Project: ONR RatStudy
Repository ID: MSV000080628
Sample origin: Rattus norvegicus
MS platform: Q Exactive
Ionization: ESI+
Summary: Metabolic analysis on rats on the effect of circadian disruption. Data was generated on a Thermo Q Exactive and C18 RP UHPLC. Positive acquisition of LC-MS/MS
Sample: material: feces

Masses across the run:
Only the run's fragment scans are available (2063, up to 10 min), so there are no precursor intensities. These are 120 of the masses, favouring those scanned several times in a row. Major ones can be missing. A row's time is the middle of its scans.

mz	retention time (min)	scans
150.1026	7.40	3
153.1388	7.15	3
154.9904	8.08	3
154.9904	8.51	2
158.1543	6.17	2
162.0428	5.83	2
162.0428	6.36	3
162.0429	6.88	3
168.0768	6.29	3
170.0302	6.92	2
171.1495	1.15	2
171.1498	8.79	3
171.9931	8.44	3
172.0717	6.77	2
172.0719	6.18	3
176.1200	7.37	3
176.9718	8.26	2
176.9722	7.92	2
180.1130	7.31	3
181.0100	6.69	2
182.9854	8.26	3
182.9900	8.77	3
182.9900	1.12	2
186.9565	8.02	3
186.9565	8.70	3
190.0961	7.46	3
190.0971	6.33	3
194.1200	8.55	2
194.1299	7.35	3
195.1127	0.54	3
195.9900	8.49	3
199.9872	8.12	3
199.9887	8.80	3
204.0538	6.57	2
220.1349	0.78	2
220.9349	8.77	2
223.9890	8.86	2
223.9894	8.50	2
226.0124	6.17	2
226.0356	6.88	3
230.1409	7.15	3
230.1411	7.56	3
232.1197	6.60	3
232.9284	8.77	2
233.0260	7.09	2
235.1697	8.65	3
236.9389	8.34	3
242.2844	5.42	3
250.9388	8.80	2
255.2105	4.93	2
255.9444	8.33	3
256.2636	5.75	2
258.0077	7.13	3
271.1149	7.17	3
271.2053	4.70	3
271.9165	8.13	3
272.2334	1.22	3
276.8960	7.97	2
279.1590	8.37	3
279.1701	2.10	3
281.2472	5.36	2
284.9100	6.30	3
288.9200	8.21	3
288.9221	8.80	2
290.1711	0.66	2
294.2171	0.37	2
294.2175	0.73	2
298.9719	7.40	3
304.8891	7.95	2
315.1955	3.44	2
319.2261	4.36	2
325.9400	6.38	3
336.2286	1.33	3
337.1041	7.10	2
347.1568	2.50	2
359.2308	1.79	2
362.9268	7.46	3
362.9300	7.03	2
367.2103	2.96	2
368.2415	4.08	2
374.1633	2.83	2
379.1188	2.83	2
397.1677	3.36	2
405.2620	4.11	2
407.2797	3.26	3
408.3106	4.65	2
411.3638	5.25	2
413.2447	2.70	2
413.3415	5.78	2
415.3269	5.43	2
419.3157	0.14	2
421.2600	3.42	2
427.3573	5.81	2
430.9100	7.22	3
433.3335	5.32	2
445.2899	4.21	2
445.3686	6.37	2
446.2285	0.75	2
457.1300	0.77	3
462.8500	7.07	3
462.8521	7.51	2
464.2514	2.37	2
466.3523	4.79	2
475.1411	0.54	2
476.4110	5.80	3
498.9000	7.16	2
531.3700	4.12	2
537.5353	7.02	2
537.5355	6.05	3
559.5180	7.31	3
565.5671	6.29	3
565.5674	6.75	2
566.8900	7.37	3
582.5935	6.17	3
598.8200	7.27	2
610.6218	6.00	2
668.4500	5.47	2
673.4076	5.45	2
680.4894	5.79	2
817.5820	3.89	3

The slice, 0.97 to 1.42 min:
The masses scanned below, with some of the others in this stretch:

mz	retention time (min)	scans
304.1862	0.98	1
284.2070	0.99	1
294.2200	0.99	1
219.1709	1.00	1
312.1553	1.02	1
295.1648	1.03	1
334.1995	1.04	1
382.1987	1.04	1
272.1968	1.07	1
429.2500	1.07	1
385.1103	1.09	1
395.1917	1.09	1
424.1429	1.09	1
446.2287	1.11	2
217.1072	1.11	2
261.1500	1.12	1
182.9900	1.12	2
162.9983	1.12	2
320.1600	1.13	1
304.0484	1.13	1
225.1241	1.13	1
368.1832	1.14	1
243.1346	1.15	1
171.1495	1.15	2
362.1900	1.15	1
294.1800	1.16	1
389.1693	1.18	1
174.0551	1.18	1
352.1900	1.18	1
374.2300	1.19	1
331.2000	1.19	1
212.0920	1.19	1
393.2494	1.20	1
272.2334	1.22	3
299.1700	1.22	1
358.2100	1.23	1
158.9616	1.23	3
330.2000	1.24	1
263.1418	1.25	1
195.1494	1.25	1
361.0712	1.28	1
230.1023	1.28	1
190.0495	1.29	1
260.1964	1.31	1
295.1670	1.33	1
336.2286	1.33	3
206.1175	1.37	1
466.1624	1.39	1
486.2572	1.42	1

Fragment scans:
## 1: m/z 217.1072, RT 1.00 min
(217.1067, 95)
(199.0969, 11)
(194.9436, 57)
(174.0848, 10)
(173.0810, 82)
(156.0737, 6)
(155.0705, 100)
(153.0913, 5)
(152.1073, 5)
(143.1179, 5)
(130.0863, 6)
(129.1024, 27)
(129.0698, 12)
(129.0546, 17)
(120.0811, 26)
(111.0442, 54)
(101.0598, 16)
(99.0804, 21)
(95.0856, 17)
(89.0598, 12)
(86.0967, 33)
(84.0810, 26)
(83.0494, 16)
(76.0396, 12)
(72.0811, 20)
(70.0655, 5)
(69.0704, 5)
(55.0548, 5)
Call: Losses from the precursor: H2O to 199.0969. Low-mass fragments fit 120.0811 C8H10N+, 95.0856 C7H11+, 89.0598 C4H9O2+, 86.0967 C5H12N+, 84.0810 C5H10N+, 72.0811 C4H10N+, 70.0655 C4H8N+. No formula scored well. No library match.

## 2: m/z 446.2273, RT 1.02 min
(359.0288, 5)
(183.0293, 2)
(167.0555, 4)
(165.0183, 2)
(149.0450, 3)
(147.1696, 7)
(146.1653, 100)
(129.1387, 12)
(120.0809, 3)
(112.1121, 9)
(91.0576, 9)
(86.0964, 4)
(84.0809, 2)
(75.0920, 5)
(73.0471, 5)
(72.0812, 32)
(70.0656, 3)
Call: Low-mass fragments fit 146.1653 C7H20N3+, 129.1387 C7H17N2+, 112.1121 C7H14N+, 72.0812 C4H10N+. No formula scored well. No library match.

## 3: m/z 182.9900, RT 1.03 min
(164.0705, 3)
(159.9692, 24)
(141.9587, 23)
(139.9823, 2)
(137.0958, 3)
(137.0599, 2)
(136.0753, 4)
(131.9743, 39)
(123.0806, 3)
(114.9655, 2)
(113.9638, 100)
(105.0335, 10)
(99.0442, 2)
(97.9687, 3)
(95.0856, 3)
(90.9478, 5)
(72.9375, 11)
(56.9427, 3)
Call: Reads as inorganic or metal-containing ion.

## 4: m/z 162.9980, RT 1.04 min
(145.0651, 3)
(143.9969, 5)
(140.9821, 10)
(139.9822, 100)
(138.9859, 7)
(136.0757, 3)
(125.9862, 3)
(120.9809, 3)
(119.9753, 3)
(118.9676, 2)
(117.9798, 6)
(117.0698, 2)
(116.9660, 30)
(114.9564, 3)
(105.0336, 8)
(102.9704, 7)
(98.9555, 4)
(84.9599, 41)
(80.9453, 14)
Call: Reads as inorganic or metal-containing ion.

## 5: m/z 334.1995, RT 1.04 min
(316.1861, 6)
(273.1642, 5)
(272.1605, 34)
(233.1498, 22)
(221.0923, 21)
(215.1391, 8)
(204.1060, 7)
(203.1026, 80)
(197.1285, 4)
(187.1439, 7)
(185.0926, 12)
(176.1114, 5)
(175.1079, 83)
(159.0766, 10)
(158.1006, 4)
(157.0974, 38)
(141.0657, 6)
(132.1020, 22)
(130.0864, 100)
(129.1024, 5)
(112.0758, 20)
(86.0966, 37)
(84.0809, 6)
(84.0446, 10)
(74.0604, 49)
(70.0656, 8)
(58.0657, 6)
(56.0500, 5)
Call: Best ion formula, uncertain: C14H28N3O6+. A better scan would help confirm this.
Fragment ions: 316.1861 = C14H26N3O5+ loss of H2O; 272.1605 = C12H22N3O4+ loss of C2H6O2; 233.1498 = C10H21N2O4+; 221.0923 = C11H13N2O3+; 215.1391 = C10H19N2O3+; 203.1026 = C8H15N2O4+; 187.1439 = C9H19N2O2+; 185.0926 = C8H13N2O3+; 175.1079 = C7H15N2O3+; 159.0766 = C6H11N2O3+; 157.0974 = C7H13N2O2+; 141.0657 = C6H9N2O2+; 132.1020 = C6H14NO2+; 130.0864 = C6H12NO2+; 129.1024 = C6H13N2O+; 112.0758 = C6H10NO+; 86.0966 = C5H12N+; 84.0809 = C5H10N+; 84.0446 = C4H6NO+; 74.0604 = C3H8NO+; 70.0656 = C4H8N+; 58.0657 = C3H8N+; 56.0500 = C3H6N+
Candidates for C14H27N3O6 [M+H]+, with the chance of each: Thr-Thr-Leu, CC(C)CC(NC(=O)C(NC(=O)C(N)C(C)O)C(C)O)C(=O)O, p=0.09; Thr-Thr-Ile, CCC(C)C(NC(=O)C(NC(=O)C(N)C(C)O)C(C)O)C(=O)O, p=0.03; other, p=0.88

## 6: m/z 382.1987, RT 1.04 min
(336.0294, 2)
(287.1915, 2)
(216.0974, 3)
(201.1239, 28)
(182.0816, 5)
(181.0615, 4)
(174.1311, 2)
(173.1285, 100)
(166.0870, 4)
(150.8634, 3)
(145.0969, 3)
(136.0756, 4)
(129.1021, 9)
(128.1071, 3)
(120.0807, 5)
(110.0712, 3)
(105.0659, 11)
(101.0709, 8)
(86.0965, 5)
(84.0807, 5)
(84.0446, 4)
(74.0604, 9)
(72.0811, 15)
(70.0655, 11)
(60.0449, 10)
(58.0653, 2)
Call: Tentatively Thr-Val-Tyr, CC(C)C(NC(=O)C(N)C(C)O)C(=O)NC(Cc1ccc(O)cc1)C(=O)O or a related isomer (C18H27N3O6, [M+H]+).
Fragment ions: 201.1239 = C9H17N2O3+; 182.0816 = C9H12NO3+; 173.1285 = C8H17N2O2+; 129.1021 = C6H13N2O+; 120.0807 = C8H10N+; 105.0659 = C3H9N2O2+; 101.0709 = C4H9N2O+; 86.0965 = C5H12N+; 84.0807 = C5H10N+; 74.0604 = C3H8NO+; 72.0811 = C4H10N+; 70.0655 = C4H8N+; 60.0449 = C2H6NO+
Candidates for C18H27N3O6 [M+H]+, with the chance of each: Thr-Val-Tyr, CC(C)C(NC(=O)C(N)C(C)O)C(=O)NC(Cc1ccc(O)cc1)C(=O)O, p=0.20; Val-Thr-Tyr, CC(C)C(N)C(=O)NC(C(=O)NC(Cc1ccc(O)cc1)C(=O)O)C(C)O, p=0.05; Ser-Ile-Tyr, CCC(C)C(NC(=O)C(N)CO)C(=O)NC(Cc1ccc(O)cc1)C(=O)O, p=0.05; other, p=0.70

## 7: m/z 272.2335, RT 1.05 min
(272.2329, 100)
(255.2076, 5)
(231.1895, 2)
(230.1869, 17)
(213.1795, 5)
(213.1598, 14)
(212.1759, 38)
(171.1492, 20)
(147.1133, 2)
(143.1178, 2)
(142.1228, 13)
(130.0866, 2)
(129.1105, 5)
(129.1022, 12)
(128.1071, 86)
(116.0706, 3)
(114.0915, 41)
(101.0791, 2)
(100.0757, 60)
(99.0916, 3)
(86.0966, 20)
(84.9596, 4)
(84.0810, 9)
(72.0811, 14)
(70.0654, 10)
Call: The ion is C14H30N3O2+.
Fragment ions: 272.2329 = precursor; 255.2076 = C14H27N2O2+ loss of NH3; 230.1869 = C11H24N3O2+ loss of C3H6; 213.1598 = C11H21N2O2+ loss of C3H9N; 212.1759 = C11H22N3O+ loss of C3H8O; 171.1492 = C9H19N2O+; 142.1228 = C8H16NO+; 129.1022 = C6H13N2O+; 128.1071 = C7H14NO+; 114.0915 = C6H12NO+; 100.0757 = C5H10NO+; 99.0916 = C5H11N2+; 86.0966 = C5H12N+; 84.0810 = C5H10N+; 72.0811 = C4H10N+; 70.0654 = C4H8N+

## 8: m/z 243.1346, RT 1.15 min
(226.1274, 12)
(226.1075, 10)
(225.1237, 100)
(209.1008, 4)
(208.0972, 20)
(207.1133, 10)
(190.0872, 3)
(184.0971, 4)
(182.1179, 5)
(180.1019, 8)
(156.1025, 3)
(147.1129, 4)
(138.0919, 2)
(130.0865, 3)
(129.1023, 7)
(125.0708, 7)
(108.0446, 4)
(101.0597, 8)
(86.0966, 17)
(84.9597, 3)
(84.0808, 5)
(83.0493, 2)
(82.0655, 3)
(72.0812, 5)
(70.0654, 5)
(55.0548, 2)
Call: C11H19N2O4+; most likely C11H18N2O4 as [M+H]+. No structure assigned.
Fragment ions: 226.1075 = C11H16NO4+ loss of NH3; 225.1237 = C11H17N2O3+ loss of H2O; 208.0972 = C11H14NO3+ loss of H2O + NH3; 207.1133 = C11H15N2O2+ loss of 2 H2O; 182.1179 = C10H16NO2+ loss of CH3NO2; 180.1019 = C10H14NO2+ loss of CH5NO2; 129.1023 = C6H13N2O+; 125.0708 = C6H9N2O+; 101.0597 = C5H9O2+; 86.0966 = C5H12N+; 84.0808 = C5H10N+; 72.0812 = C4H10N+; 70.0654 = C4H8N+
Candidates for C11H18N2O4 [M+H]+, with the chance of each: Bicycloamid, CCCC1C(O)=NC2CCC(O)=NC2(O)C1O, p=0.26; 6-amino-2-[(2S)-5-oxopyrrolidine-2-carbonyl]hexanoic acid, NCCCCC(C(=O)O)C(=O)C1CCC(=O)N1, p=0.05; other, p=0.69

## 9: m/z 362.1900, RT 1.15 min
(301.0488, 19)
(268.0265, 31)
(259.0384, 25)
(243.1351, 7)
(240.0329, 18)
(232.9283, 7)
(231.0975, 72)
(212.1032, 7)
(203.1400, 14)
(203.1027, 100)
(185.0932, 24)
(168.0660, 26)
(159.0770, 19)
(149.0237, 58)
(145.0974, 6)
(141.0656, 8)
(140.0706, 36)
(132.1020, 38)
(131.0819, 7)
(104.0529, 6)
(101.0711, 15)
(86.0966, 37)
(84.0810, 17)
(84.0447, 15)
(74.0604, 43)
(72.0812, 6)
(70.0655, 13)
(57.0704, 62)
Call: C15H28N3O7+; most likely C15H27N3O7 as [M+H]+. No structure assigned.
Fragment ions: 243.1351 = C11H19N2O4+; 231.0975 = C9H15N2O5+; 212.1032 = C9H14N3O3+; 203.1400 = C9H19N2O3+; 203.1027 = C8H15N2O4+; 185.0932 = C8H13N2O3+; 168.0660 = C8H10NO3+; 159.0770 = C6H11N2O3+; 149.0237 = C8H5O3+; 145.0974 = C6H13N2O2+; 141.0656 = C6H9N2O2+; 140.0706 = C7H10NO2+; 132.1020 = C6H14NO2+; 131.0819 = C5H11N2O2+; 101.0711 = C4H9N2O+; 86.0966 = C5H12N+; 84.0810 = C5H10N+; 84.0447 = C4H6NO+; 74.0604 = C3H8NO+; 72.0812 = C4H10N+; 70.0655 = C4H8N+; 57.0704 = C4H9+

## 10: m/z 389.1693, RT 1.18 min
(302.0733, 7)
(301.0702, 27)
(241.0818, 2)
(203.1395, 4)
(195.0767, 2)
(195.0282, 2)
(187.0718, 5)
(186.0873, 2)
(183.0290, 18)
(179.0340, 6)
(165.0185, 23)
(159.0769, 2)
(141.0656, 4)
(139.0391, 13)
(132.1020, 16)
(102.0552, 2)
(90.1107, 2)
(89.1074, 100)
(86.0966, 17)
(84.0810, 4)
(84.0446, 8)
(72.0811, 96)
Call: C20H25N2O6+; most likely C20H24N2O6 as [M+H]+. No structure assigned.
Fragment ions: 301.0702 = C16H13O6+ loss of C4H12N2; 187.0718 = C7H11N2O4+; 183.0290 = C8H7O5+; 179.0340 = C9H7O4+; 165.0185 = C8H5O4+; 141.0656 = C6H9N2O2+; 139.0391 = C7H7O3+; 132.1020 = C6H14NO2+; 89.1074 = C4H13N2+; 86.0966 = C5H12N+; 84.0810 = C5H10N+; 84.0446 = C4H6NO+; 72.0811 = C4H10N+

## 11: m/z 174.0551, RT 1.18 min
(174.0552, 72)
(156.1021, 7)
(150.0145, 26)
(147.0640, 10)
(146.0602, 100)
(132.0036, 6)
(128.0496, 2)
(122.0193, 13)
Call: C10H8NO2+; most likely C10H7NO2 as [M+H]+. No structure assigned.
Fragment ions: 174.0552 = precursor; 146.0602 = C9H8NO+ loss of CO
Candidates for C10H7NO2 [M+H]+, with the chance of each: 2-quinolinecarboxylic acid, O=C(O)c1ccc2ccccc2n1, p=0.49; other, p=0.51

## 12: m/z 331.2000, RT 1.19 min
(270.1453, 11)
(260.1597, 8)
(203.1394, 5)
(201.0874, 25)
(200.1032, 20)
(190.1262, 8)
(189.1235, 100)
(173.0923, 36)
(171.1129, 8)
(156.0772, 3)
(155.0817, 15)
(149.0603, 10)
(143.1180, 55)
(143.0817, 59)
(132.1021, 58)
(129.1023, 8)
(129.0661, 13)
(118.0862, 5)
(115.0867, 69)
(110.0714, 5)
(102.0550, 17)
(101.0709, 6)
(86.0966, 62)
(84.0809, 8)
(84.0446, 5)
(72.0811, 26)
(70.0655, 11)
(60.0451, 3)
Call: C14H27N4O5+; most likely C14H26N4O5 as [M+H]+. No structure assigned. Class: Polypeptides.
Fragment ions: 270.1453 = C12H20N3O4+ loss of C2H7NO; 260.1597 = C11H22N3O4+ loss of C3H5NO; 203.1394 = C9H19N2O3+; 201.0874 = C8H13N2O4+; 200.1032 = C8H14N3O3+; 189.1235 = C8H17N2O3+; 173.0923 = C7H13N2O3+; 171.1129 = C8H15N2O2+; 155.0817 = C7H11N2O2+; 149.0603 = C9H9O2+; 143.1180 = C7H15N2O+; 143.0817 = C6H11N2O2+; 132.1021 = C6H14NO2+; 129.1023 = C6H13N2O+; 129.0661 = C5H9N2O2+; 118.0862 = C5H12NO2+; 115.0867 = C5H11N2O+; 110.0714 = C5H8N3+; 102.0550 = C4H8NO2+; 101.0709 = C4H9N2O+; 86.0966 = C5H12N+; 84.0809 = C5H10N+; 84.0446 = C4H6NO+; 72.0811 = C4H10N+; 70.0655 = C4H8N+

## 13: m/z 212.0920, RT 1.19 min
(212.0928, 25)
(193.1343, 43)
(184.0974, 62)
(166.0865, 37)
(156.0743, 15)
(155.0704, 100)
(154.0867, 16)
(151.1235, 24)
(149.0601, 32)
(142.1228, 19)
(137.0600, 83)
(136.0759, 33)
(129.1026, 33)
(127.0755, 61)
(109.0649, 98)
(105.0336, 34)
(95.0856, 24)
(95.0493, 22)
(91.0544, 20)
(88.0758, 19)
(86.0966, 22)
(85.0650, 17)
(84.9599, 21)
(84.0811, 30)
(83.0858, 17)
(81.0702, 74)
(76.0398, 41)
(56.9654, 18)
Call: The ion is C10H14NO4+. Class: Carboxylic acids and derivatives.
Fragment ions: 212.0928 = precursor; 184.0974 = C9H14NO3+ loss of CO; 166.0865 = C9H12NO2+ loss of CH2O2; 155.0704 = C8H11O3+ loss of C2H3NO; 154.0867 = C8H12NO2+ loss of C2H2O2; 149.0601 = C9H9O2+ loss of CH5NO2; 137.0600 = C8H9O2+ loss of C2H5NO2; 136.0759 = C8H10NO+ loss of C2H4O3; 127.0755 = C7H11O2+ loss of C3H3NO2; 109.0649 = C7H9O+; 105.0336 = C7H5O+; 95.0856 = C7H11+; 95.0493 = C6H7O+; 91.0544 = C7H7+; 88.0758 = C4H10NO+; 85.0650 = C5H9O+; 84.0811 = C5H10N+; 83.0858 = C6H11+; 81.0702 = C6H9+; 76.0398 = C2H6NO2+

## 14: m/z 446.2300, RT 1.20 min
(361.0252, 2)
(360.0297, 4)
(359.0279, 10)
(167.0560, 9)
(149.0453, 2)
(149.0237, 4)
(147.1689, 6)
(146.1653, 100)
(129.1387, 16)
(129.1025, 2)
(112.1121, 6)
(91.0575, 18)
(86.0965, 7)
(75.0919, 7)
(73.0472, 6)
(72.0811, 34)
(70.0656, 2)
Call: Low-mass fragments fit 146.1653 C7H20N3+, 129.1387 C7H17N2+, 112.1121 C7H14N+, 86.0965 C5H12N+, 75.0919 C3H11N2+, 72.0811 C4H10N+. No formula scored well. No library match.

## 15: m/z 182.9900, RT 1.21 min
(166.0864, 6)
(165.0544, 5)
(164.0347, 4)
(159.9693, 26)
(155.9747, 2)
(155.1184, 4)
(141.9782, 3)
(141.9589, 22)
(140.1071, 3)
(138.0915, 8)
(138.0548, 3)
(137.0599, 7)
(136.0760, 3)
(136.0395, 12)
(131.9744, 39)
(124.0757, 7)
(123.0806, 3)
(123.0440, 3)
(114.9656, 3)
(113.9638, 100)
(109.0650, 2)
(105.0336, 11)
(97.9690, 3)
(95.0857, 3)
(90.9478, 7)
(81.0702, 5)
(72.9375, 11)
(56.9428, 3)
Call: Reads as inorganic or metal-containing ion.

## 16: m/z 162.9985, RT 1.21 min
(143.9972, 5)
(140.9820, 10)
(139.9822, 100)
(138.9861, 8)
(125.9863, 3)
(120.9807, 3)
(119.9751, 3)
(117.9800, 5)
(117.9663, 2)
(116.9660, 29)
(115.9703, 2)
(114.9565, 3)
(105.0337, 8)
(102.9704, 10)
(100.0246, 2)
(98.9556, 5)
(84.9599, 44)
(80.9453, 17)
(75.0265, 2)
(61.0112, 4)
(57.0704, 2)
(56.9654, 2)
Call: Reads as inorganic or metal-containing ion. A better scan would help confirm this.

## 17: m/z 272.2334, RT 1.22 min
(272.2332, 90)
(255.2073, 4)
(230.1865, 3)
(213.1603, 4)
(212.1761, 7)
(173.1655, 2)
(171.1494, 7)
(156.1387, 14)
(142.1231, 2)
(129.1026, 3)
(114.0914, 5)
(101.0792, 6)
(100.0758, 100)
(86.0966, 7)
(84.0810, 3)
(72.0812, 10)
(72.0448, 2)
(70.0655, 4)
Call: C14H30N3O2+; most likely C14H29N3O2 as [M+H]+. No structure assigned.
Fragment ions: 272.2332 = precursor; 212.1761 = C11H22N3O+ loss of C3H8O; 171.1494 = C9H19N2O+; 156.1387 = C9H18NO+; 114.0914 = C6H12NO+; 100.0758 = C5H10NO+; 86.0966 = C5H12N+; 72.0812 = C4H10N+

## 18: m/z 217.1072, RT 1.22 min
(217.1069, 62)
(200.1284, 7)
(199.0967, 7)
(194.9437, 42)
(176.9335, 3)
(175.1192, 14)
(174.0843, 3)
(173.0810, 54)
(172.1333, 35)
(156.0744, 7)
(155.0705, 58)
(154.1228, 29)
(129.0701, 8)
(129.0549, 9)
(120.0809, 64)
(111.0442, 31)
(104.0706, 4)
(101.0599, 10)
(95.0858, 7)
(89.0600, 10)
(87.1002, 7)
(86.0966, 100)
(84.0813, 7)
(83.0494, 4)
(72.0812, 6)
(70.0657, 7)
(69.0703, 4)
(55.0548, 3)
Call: Low-mass fragments fit 120.0809 C8H10N+, 95.0858 C7H11+, 89.0600 C4H9O2+, 86.0966 C5H12N+, 84.0813 C5H10N+, 72.0812 C4H10N+, 70.0657 C4H8N+. No formula scored well. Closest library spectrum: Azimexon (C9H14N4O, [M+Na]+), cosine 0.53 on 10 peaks; too weak to name it.

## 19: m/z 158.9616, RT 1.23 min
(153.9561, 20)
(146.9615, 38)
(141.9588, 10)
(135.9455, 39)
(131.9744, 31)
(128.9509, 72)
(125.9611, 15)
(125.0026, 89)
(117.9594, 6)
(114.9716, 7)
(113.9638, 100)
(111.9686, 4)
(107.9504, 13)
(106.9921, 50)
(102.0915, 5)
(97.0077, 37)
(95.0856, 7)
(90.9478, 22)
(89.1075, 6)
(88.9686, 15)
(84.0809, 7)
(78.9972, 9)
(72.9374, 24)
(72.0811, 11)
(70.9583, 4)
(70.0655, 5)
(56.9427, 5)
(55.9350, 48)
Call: Reads as salt cluster ion.

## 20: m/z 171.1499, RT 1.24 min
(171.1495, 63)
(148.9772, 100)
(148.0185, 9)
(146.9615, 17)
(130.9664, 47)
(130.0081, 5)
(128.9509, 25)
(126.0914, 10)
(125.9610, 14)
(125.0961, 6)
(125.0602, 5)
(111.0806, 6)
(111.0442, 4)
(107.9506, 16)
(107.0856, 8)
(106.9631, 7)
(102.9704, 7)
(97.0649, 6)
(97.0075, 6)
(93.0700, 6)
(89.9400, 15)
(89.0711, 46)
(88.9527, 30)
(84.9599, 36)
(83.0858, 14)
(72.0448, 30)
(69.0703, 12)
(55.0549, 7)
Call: Best ion formula, uncertain: C9H19N2O+. Much of the strong signal is not assigned to this ion.

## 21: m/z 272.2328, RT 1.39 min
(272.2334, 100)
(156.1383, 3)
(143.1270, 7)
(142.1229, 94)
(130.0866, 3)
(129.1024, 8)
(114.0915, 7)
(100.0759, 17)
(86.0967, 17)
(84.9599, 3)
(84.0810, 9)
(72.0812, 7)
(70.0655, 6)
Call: Best ion formula, uncertain: C14H30N3O2+.
Fragment ions: 272.2334 = precursor; 142.1229 = C8H16NO+; 129.1024 = C6H13N2O+; 114.0915 = C6H12NO+; 100.0759 = C5H10NO+; 86.0967 = C5H12N+; 84.0810 = C5H10N+; 72.0812 = C4H10N+; 70.0655 = C4H8N+

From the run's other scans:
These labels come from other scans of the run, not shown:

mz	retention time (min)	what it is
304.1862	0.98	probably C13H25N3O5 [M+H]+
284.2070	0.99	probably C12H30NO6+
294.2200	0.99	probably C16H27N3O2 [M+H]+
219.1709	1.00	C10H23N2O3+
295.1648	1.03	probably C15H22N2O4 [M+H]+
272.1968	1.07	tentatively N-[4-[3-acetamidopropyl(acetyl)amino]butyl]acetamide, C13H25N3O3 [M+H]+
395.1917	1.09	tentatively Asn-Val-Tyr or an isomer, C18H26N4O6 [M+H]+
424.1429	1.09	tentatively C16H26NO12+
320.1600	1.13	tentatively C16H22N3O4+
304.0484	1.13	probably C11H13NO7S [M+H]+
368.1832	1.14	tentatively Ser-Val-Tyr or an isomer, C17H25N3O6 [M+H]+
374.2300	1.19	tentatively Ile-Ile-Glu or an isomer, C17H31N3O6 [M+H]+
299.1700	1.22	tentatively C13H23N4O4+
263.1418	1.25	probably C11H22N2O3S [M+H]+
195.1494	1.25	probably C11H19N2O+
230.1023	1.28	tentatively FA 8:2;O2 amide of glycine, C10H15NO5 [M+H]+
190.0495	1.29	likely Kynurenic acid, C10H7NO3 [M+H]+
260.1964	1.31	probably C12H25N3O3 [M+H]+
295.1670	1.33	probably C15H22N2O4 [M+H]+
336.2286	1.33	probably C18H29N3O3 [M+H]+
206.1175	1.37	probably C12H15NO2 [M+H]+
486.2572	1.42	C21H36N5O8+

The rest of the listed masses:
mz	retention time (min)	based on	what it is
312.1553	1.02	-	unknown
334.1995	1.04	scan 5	tentatively C14H28N3O6+
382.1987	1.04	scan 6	tentatively Thr-Val-Tyr or an isomer, C18H27N3O6 [M+H]+
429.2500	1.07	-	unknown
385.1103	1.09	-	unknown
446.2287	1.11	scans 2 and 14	unknown
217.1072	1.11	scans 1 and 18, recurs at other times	unknown (perhaps background, or a peak's tail)
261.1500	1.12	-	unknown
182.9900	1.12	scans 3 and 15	probably an inorganic or metal-containing ion
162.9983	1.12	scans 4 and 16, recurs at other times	probably an inorganic or metal-containing ion (perhaps background, or a peak's tail)
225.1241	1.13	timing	probably [M+H-H2O]+ of the molecule that gives 243.1346 (C11H18N2O4)
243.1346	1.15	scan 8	probably C11H18N2O4 [M+H]+
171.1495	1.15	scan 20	tentatively C9H19N2O+ (the spectrum may be mixed)
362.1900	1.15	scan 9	probably C15H27N3O7 [M+H]+
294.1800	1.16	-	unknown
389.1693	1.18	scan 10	probably C20H24N2O6 [M+H]+
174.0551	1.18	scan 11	probably C10H7NO2 [M+H]+
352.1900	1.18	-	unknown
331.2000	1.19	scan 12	probably C14H26N4O5 [M+H]+
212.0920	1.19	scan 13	C10H14NO4+
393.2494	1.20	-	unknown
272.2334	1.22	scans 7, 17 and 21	probably C14H29N3O2 [M+H]+
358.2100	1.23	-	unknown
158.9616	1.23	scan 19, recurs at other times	probably a salt cluster ion (perhaps background, or a peak's tail)
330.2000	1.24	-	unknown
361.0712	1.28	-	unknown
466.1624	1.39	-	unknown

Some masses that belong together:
- At 1.15 min, 2 masses probably come from one molecule, C11H18N2O4: 243.1346 [M+H]+ and 225.1241 [M+H-H2O]+.